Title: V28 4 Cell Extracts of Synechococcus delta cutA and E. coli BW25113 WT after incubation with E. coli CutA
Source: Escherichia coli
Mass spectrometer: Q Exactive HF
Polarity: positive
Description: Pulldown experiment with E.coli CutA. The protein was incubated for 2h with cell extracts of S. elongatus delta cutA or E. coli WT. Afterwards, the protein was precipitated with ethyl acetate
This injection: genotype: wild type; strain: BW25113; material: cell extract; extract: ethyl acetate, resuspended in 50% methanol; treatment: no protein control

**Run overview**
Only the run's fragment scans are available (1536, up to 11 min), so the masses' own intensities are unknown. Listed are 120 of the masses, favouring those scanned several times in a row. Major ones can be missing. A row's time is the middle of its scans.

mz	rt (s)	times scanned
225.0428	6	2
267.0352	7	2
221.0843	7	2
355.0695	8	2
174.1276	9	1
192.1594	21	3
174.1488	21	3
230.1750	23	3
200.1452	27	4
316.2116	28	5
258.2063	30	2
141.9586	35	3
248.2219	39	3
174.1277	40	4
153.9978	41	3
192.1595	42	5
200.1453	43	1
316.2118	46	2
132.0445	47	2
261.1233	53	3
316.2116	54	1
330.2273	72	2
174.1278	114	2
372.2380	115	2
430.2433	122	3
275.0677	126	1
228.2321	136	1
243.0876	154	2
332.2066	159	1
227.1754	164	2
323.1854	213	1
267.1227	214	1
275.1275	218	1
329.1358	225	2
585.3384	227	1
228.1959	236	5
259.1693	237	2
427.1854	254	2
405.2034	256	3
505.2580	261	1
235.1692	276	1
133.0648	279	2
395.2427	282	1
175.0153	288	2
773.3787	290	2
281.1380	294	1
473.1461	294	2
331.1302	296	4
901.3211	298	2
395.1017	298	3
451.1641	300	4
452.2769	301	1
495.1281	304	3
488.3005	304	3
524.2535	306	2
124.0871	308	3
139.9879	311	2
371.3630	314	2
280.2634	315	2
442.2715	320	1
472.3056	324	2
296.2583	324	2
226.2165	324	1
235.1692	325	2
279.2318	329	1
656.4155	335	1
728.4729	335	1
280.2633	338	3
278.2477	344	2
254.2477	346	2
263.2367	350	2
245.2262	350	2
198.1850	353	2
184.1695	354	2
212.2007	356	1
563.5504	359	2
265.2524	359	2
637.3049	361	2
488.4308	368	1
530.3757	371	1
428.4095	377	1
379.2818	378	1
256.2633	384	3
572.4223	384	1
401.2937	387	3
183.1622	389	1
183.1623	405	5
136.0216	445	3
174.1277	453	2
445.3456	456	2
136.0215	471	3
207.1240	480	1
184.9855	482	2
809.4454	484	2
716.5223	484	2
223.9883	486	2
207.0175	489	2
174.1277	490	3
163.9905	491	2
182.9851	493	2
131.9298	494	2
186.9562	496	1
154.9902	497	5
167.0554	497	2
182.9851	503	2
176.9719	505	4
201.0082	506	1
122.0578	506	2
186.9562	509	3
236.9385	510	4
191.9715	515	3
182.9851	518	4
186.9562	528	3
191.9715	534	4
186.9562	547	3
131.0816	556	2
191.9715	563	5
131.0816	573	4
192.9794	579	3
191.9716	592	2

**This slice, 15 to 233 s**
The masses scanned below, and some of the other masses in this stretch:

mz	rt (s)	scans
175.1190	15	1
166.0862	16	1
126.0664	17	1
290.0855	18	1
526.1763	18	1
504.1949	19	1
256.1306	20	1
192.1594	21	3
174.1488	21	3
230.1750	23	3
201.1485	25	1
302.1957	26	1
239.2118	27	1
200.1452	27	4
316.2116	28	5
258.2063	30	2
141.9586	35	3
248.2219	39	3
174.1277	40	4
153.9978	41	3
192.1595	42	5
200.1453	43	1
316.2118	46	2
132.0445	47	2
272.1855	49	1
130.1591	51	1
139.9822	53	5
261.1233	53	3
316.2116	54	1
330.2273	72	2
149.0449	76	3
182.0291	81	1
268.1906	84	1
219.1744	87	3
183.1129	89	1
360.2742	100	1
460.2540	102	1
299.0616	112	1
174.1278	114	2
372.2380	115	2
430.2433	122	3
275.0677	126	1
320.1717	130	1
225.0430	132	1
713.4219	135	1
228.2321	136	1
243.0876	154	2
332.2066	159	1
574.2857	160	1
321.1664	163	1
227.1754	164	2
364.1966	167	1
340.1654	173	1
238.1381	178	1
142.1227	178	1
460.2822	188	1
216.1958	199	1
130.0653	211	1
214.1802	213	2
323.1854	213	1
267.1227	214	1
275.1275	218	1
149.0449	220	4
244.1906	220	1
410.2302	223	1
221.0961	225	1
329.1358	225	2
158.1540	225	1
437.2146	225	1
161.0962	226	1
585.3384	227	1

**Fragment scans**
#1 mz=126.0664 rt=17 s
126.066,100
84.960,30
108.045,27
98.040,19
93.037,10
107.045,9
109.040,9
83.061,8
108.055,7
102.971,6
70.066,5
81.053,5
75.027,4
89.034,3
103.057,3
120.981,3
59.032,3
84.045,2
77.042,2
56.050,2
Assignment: Tentative composition C5H8N3O+.

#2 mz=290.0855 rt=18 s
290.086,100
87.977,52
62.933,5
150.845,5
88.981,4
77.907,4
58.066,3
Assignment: Tentative composition C10H13N5NaO4+. Another ion of the same compound would help confirm this. Confidence 0.74.
Peak formulas, by exact mass:
  58.066 C3H8N+
  290.086 C10H13N5NaO4+ (precursor)

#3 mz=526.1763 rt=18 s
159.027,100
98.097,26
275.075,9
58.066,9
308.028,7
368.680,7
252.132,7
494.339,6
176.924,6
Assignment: By mass alone: 98.097 C6H12N+, 58.066 C3H8N+.

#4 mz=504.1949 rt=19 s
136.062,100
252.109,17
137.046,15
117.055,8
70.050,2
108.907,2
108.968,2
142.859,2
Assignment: By mass alone: 137.046 C5H5N4O+, 136.062 C5H6N5+, 117.055 C5H9O3+. Often a marker: 136.062 (protonated adenine); isomers are possible.

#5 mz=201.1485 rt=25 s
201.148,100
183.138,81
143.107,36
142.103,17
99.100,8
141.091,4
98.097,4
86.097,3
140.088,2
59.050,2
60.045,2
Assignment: Tentative composition C11H21O3+. Confidence 0.82.
Peak formulas, by exact mass:
  141.091 C8H13O2+ (C3H8O lost)
  143.107 C8H15O2+ (C3H6O lost)
  183.138 C11H19O2+ (H2O lost)
  201.148 C11H21O3+ (precursor)

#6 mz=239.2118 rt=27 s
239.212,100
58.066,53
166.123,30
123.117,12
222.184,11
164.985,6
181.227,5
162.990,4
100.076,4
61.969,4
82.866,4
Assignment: Ion C14H27N2O+, likely [M+H]+ of C14H26N2O; structure open. Confidence 0.80.
Peak formulas, by exact mass:
  58.066 C3H8N+
  100.076 C5H10NO+
  123.117 C9H15+
  166.123 C10H16NO+ (C4H11N lost)
  239.212 C14H27N2O+ (precursor)
Structure candidates for C14H26N2O [M+H]+, most likely first:
  0.42 1-(2,2,6,6-tetramethylpiperidin-4-yl)piperidin-2-one, CC1(C)CC(N2CCCCC2=O)CC(C)(C)N1
  0.11 3-methyl-N-(2,2,6,6-tetramethylpiperidin-4-yl)but-2-enamide, CC(C)=CC(=O)NC1CC(C)(C)NC(C)(C)C1
  0.04 2-methyl-N-(2,2,6,6-tetramethylpiperidin-4-yl)but-2-enamide, CC=C(C)C(=O)NC1CC(C)(C)NC(C)(C)C1
  0.03 N-(2,2,6,6-tetramethylpiperidin-4-yl)cyclobutanecarboxamide, CC1(C)CC(NC(=O)C2CCC2)CC(C)(C)N1
  0.40 something else

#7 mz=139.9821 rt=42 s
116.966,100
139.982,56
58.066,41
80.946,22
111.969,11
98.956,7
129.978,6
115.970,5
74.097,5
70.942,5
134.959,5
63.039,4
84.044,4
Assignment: Reads as inorganic or metal-containing ion. Confidence 0.80.

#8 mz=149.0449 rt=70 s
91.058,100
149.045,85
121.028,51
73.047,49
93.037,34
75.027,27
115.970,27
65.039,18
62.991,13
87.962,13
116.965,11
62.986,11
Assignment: No confident match or formula.

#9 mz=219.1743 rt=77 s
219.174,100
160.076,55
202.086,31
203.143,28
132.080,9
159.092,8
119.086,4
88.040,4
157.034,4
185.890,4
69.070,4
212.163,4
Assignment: Tentative composition C15H23O+. This spectrum alone may not be enough to confirm it.

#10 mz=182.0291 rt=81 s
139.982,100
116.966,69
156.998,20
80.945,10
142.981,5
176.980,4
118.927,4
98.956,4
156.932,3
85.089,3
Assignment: Reads as inorganic or metal-containing ion. Confidence 0.80.

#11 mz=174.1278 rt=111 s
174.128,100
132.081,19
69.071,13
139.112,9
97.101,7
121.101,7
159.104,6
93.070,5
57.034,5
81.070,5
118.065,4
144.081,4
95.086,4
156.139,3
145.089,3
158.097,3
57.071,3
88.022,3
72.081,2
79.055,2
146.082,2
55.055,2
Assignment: [M+H]+ of C12H15N, probably 2,2,4-Trimethyl-1,2-dihydroquinoline, CC1=CC(C)(C)Nc2ccccc21. Confidence 0.82. Class: Quinolines and derivatives.
Peak formulas, by exact mass:
  55.055 C4H7+
  57.071 C4H9+
  69.071 C5H9+
  72.081 C4H10N+
  79.055 C6H7+ (C6H9N lost)
  81.070 C6H9+ (C6H7N lost)
  93.070 C7H9+ (C5H7N lost)
  95.086 C7H11+ (C5H5N lost)
  97.101 C7H13+ (C5H3N lost)
  118.065 C8H8N+ (C4H8 lost)
  121.101 C9H13+ (C3H3N lost)
  132.081 C9H10N+ (C3H6 lost)
  144.081 C10H10N+ (C2H6 lost)
  145.089 C10H11N+•
  158.097 C11H12N+ (CH4 lost)
  159.104 C11H13N+•
  174.128 C12H16N+ (precursor)
Structure candidates for C12H15N [M+H]+, most likely first:
  0.82 2,2,4-Trimethyl-1,2-dihydroquinoline, CC1=CC(C)(C)Nc2ccccc21
  0.18 something else

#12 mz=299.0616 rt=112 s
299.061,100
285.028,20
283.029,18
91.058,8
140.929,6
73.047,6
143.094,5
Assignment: Reads as metal adduct ion. Confidence 0.52.

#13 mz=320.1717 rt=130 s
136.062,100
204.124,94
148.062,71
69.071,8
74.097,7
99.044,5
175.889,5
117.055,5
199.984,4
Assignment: Ion C15H22N5O3+, likely [M+H]+ of C15H21N5O3; structure open. Confidence 0.99.
Peak formulas, by exact mass:
  69.071 C5H9+
  74.097 C4H12N+
  99.044 C5H7O2+
  117.055 C5H9O3+
  136.062 C5H6N5+
  148.062 C6H6N5+
  204.124 C10H14N5+

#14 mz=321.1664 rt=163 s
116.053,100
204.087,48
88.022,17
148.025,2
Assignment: Tentative composition C14H29N2O2S2+. Confidence 0.59.
Peak formulas, by exact mass:
  88.022 C3H6NS+
  116.053 C5H10NS+
  204.087 C9H18NS2+

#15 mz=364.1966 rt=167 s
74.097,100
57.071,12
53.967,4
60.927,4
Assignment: Tentative composition C16H30NO8+. A better scan would help confirm this. Confidence 0.79.
Peak formulas, by exact mass:
  57.071 C4H9+
  74.097 C4H12N+

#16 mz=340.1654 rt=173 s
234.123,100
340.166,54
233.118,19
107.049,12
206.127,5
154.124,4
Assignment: Ion C19H22N3O3+, likely [M+H]+ of C19H21N3O3; structure open. Confidence 0.80.
Peak formulas, by exact mass:
  107.049 C7H7O+
  154.124 C9H16NO+
  233.118 C14H17O3+
  234.123 C12H16N3O2+
  340.166 C19H22N3O3+ (precursor)

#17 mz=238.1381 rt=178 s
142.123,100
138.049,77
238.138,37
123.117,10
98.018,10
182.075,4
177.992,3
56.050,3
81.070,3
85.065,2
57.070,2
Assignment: By mass alone: 123.117 C9H15+.

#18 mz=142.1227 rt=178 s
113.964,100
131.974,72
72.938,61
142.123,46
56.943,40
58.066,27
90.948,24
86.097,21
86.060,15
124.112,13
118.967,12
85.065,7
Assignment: Tentative composition C8H16NO+. This spectrum alone may not be enough to confirm it. Much of the strong signal is not assigned to this ion.

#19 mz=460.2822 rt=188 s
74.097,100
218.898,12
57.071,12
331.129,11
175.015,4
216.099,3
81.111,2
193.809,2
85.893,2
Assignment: By mass alone: 74.097 C4H12N+. Formula candidates: C23H43NO6P+ 0.35.

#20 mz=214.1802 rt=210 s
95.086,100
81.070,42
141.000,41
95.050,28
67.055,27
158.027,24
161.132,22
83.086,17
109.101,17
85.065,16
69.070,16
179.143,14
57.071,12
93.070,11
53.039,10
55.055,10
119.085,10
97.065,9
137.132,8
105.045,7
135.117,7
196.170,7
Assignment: Ion C12H24NO2+, likely [M+NH4]+ of C12H20O2; structure open. Confidence 0.87.
Peak formulas, by exact mass:
  53.039 C4H5+
  55.055 C4H7+
  57.071 C4H9+
  67.055 C5H7+
  69.070 C5H9+
  81.070 C6H9+
  83.086 C6H11+
  85.065 C5H9O+
  93.070 C7H9+
  95.050 C6H7O+
  95.086 C7H11+
  97.065 C6H9O+
  109.101 C8H13+
  119.085 C9H11+
  135.117 C10H15+
  137.132 C10H17+ (C2H7NO2 lost)
  161.132 C12H17+ (2 H2O + NH3 lost)
  179.143 C12H19O+ (H2O + NH3 lost)
  196.170 C12H22NO+ (H2O lost)

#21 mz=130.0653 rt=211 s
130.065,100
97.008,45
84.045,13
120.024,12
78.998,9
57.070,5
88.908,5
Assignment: Ion formula C9H8N+; adduct and structure open.

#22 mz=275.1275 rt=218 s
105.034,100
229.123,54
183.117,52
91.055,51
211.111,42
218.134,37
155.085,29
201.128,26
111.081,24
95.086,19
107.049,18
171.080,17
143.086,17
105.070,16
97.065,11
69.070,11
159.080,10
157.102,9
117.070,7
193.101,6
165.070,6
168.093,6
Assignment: Losses from the precursor: CH2O2 to 229.123, CH2O2 + H2O to 211.111, C2H2O3 to 201.128, C5H8O4 to 143.086. By mass alone: 157.102 C12H13+, 143.086 C11H11+, 117.070 C9H9+, 111.081 C7H11O+, 107.049 C7H7O+, 105.070 C8H9+, 97.065 C6H9O+, 95.086 C7H11+, 91.055 C7H7+, 69.070 C5H9+. Often a marker: 91.055 (benzyl or tropylium); isomers are possible.

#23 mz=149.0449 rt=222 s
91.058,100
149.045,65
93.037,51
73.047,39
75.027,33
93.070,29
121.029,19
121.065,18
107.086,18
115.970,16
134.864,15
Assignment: Not annotated.

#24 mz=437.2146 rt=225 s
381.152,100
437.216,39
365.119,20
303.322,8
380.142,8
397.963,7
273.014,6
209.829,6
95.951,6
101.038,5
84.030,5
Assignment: Losses from the precursor: C4H8 to 381.152. By mass alone: 101.038 C8H5+.

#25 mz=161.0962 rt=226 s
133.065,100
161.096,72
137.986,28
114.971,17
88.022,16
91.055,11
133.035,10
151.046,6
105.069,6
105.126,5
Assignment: Ion formula C11H13O+; adduct and structure open. A better scan would help confirm this. Confidence 0.98.
Peak formulas, by exact mass:
  91.055 C7H7+ (C4H6O lost)
  105.069 C8H9+ (C3H4O lost)
  133.065 C9H9O+ (C2H4 lost)
  161.096 C11H13O+ (precursor)
Structure candidates for C11H14O2 [M+H-H2O]+, most likely first:
  0.11 3-(4-ethylphenyl)propanoic Acid, CCc1ccc(CCC(=O)O)cc1
  0.05 Ethyl 3-phenylpropionate, CCOC(=O)CCc1ccccc1
  0.84 something else

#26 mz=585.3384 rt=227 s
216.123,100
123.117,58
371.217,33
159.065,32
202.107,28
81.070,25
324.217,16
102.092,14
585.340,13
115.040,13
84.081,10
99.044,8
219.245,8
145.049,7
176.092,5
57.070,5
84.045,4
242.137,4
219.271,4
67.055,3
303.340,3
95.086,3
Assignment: Tentative composition C29H49N2O10+. Confidence 0.58.
Peak formulas, by exact mass:
  57.070 C4H9+
  81.070 C6H9+
  84.045 C4H6NO+
  84.081 C5H10N+
  99.044 C5H7O2+
  102.092 C5H12NO+
  115.040 C5H7O3+
  123.117 C9H15+
  145.049 C6H9O4+
  159.065 C7H11O4+
  176.092 C7H14NO4+
  202.107 C9H16NO4+
  216.123 C10H18NO4+
  324.217 C18H30NO4+
  585.340 C29H49N2O10+ (precursor)

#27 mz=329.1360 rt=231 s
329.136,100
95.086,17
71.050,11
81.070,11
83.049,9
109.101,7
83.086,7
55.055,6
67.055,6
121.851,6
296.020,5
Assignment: Tentative composition C17H22NaO5+. Confidence 0.66.
Peak formulas, by exact mass:
  55.055 C4H7+
  67.055 C5H7+
  71.050 C4H7O+
  81.070 C6H9+
  83.049 C5H7O+
  83.086 C6H11+
  95.086 C7H11+
  109.101 C8H13+
  329.136 C17H22NaO5+ (precursor)

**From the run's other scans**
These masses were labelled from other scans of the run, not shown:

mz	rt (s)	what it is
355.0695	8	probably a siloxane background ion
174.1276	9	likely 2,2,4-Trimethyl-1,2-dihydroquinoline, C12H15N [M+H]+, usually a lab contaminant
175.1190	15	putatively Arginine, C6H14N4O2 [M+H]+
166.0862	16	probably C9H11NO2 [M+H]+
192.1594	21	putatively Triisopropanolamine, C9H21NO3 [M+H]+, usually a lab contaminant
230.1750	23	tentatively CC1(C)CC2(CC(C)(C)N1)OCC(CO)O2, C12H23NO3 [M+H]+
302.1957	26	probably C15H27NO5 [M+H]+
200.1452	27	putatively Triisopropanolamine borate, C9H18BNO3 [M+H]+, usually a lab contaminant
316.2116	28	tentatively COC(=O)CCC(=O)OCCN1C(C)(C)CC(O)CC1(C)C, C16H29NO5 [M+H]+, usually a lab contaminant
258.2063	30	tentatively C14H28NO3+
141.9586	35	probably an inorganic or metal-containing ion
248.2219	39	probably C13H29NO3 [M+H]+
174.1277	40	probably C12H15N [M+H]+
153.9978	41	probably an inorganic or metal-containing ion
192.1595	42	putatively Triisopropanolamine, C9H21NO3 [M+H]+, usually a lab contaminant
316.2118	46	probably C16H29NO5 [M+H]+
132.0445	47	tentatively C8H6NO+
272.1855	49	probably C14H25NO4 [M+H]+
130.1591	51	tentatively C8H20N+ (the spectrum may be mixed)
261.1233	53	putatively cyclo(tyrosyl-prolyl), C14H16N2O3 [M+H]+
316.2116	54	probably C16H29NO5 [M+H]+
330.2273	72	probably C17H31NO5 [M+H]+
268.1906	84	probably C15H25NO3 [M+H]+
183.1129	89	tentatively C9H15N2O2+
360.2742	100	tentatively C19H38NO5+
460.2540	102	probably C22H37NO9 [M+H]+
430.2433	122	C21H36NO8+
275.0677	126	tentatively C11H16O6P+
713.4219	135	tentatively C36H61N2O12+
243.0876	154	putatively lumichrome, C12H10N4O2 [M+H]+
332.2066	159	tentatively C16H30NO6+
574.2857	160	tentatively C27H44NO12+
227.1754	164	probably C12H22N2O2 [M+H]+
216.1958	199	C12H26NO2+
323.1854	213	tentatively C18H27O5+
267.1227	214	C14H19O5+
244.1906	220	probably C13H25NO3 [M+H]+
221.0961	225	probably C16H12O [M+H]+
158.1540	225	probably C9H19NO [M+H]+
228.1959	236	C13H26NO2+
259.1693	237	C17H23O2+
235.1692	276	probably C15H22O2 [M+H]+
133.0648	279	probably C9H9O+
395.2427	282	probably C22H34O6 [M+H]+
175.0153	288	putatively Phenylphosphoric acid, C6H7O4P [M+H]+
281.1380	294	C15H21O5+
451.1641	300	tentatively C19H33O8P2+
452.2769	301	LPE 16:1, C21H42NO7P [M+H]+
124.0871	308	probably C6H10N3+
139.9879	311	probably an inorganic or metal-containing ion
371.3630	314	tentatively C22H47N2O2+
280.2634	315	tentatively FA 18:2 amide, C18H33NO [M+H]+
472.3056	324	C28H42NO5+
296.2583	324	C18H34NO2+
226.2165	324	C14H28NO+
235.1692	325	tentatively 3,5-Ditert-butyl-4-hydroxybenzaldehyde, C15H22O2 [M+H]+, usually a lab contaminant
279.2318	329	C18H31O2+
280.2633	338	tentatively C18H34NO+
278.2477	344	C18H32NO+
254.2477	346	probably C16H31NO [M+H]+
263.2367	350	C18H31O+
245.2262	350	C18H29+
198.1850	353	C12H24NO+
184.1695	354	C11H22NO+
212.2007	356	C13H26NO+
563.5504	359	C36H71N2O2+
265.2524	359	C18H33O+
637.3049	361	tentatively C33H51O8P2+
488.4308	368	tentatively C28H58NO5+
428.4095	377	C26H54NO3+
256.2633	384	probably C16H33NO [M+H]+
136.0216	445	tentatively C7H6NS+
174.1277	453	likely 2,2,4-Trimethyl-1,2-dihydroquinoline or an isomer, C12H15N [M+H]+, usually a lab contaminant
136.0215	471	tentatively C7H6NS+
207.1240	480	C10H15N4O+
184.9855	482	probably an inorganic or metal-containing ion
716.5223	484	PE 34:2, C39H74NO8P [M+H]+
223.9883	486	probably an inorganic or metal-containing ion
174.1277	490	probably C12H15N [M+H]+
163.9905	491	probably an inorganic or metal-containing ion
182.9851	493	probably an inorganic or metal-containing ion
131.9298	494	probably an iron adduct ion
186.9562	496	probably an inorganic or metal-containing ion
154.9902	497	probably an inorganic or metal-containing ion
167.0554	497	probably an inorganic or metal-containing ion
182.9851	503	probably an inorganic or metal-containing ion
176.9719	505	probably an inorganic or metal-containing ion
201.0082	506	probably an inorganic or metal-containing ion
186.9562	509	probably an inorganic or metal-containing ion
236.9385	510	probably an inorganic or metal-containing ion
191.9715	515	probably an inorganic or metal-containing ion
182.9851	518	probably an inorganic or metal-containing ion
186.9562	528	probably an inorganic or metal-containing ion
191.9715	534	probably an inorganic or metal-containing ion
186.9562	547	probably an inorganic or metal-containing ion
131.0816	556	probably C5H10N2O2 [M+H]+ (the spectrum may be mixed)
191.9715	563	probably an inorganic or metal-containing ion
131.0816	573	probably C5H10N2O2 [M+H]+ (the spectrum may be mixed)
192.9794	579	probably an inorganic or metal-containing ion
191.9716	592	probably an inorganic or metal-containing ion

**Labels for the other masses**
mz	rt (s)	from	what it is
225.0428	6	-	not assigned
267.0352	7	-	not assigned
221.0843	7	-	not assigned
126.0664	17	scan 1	tentatively C5H8N3O+
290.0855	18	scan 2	tentatively C10H13N5NaO4+
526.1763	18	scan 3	not assigned
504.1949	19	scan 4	not assigned
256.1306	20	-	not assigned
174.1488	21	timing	probably [M+H-H2O]+ of the molecule that gives 192.1594 (putatively Triisopropanolamine), usually a lab contaminant
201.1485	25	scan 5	tentatively C11H21O3+
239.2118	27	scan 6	probably C14H26N2O [M+H]+
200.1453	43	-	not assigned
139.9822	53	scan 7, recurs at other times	probably an inorganic or metal-containing ion (perhaps background, or a peak's tail)
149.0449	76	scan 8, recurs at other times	not assigned (perhaps background, or a peak's tail)
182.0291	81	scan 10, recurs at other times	probably an inorganic or metal-containing ion (perhaps background, or a peak's tail)
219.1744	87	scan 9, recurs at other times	tentatively C15H23O+ (perhaps background, or a peak's tail)
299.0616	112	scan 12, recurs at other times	probably a metal adduct ion (perhaps background, or a peak's tail)
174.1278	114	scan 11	likely 2,2,4-Trimethyl-1,2-dihydroquinoline, C12H15N [M+H]+, usually a lab contaminant
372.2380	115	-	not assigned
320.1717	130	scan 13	probably C15H21N5O3 [M+H]+
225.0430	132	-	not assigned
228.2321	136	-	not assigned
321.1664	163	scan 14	tentatively C14H29N2O2S2+
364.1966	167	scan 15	tentatively C16H30NO8+
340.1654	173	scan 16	probably C19H21N3O3 [M+H]+
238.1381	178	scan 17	not assigned
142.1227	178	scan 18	tentatively C8H16NO+ (the spectrum may be mixed)
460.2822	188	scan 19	not assigned
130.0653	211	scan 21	probably C9H8N+
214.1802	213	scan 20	probably C12H20O2 [M+NH4]+
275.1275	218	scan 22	not assigned
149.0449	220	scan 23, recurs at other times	not assigned (perhaps background, or a peak's tail)
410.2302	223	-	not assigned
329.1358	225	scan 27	tentatively C17H22NaO5+
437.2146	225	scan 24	not assigned
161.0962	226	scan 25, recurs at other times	probably C11H13O+ (perhaps background, or a peak's tail)
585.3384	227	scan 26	tentatively C29H49N2O10+
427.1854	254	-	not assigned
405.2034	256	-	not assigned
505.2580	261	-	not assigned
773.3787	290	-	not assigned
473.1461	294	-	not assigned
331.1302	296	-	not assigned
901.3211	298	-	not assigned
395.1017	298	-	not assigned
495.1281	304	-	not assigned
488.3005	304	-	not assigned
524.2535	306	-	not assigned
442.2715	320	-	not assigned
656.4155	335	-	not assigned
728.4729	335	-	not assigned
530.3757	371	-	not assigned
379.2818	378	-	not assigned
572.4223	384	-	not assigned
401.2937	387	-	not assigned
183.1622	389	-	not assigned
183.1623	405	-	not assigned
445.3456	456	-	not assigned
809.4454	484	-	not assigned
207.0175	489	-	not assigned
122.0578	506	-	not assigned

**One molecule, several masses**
- At 21 s, 2 masses probably come from one molecule, putatively Triisopropanolamine (C9H21NO3), usually a lab contaminant: 192.1594 [M+H]+ and 174.1488 [M+H-H2O]+.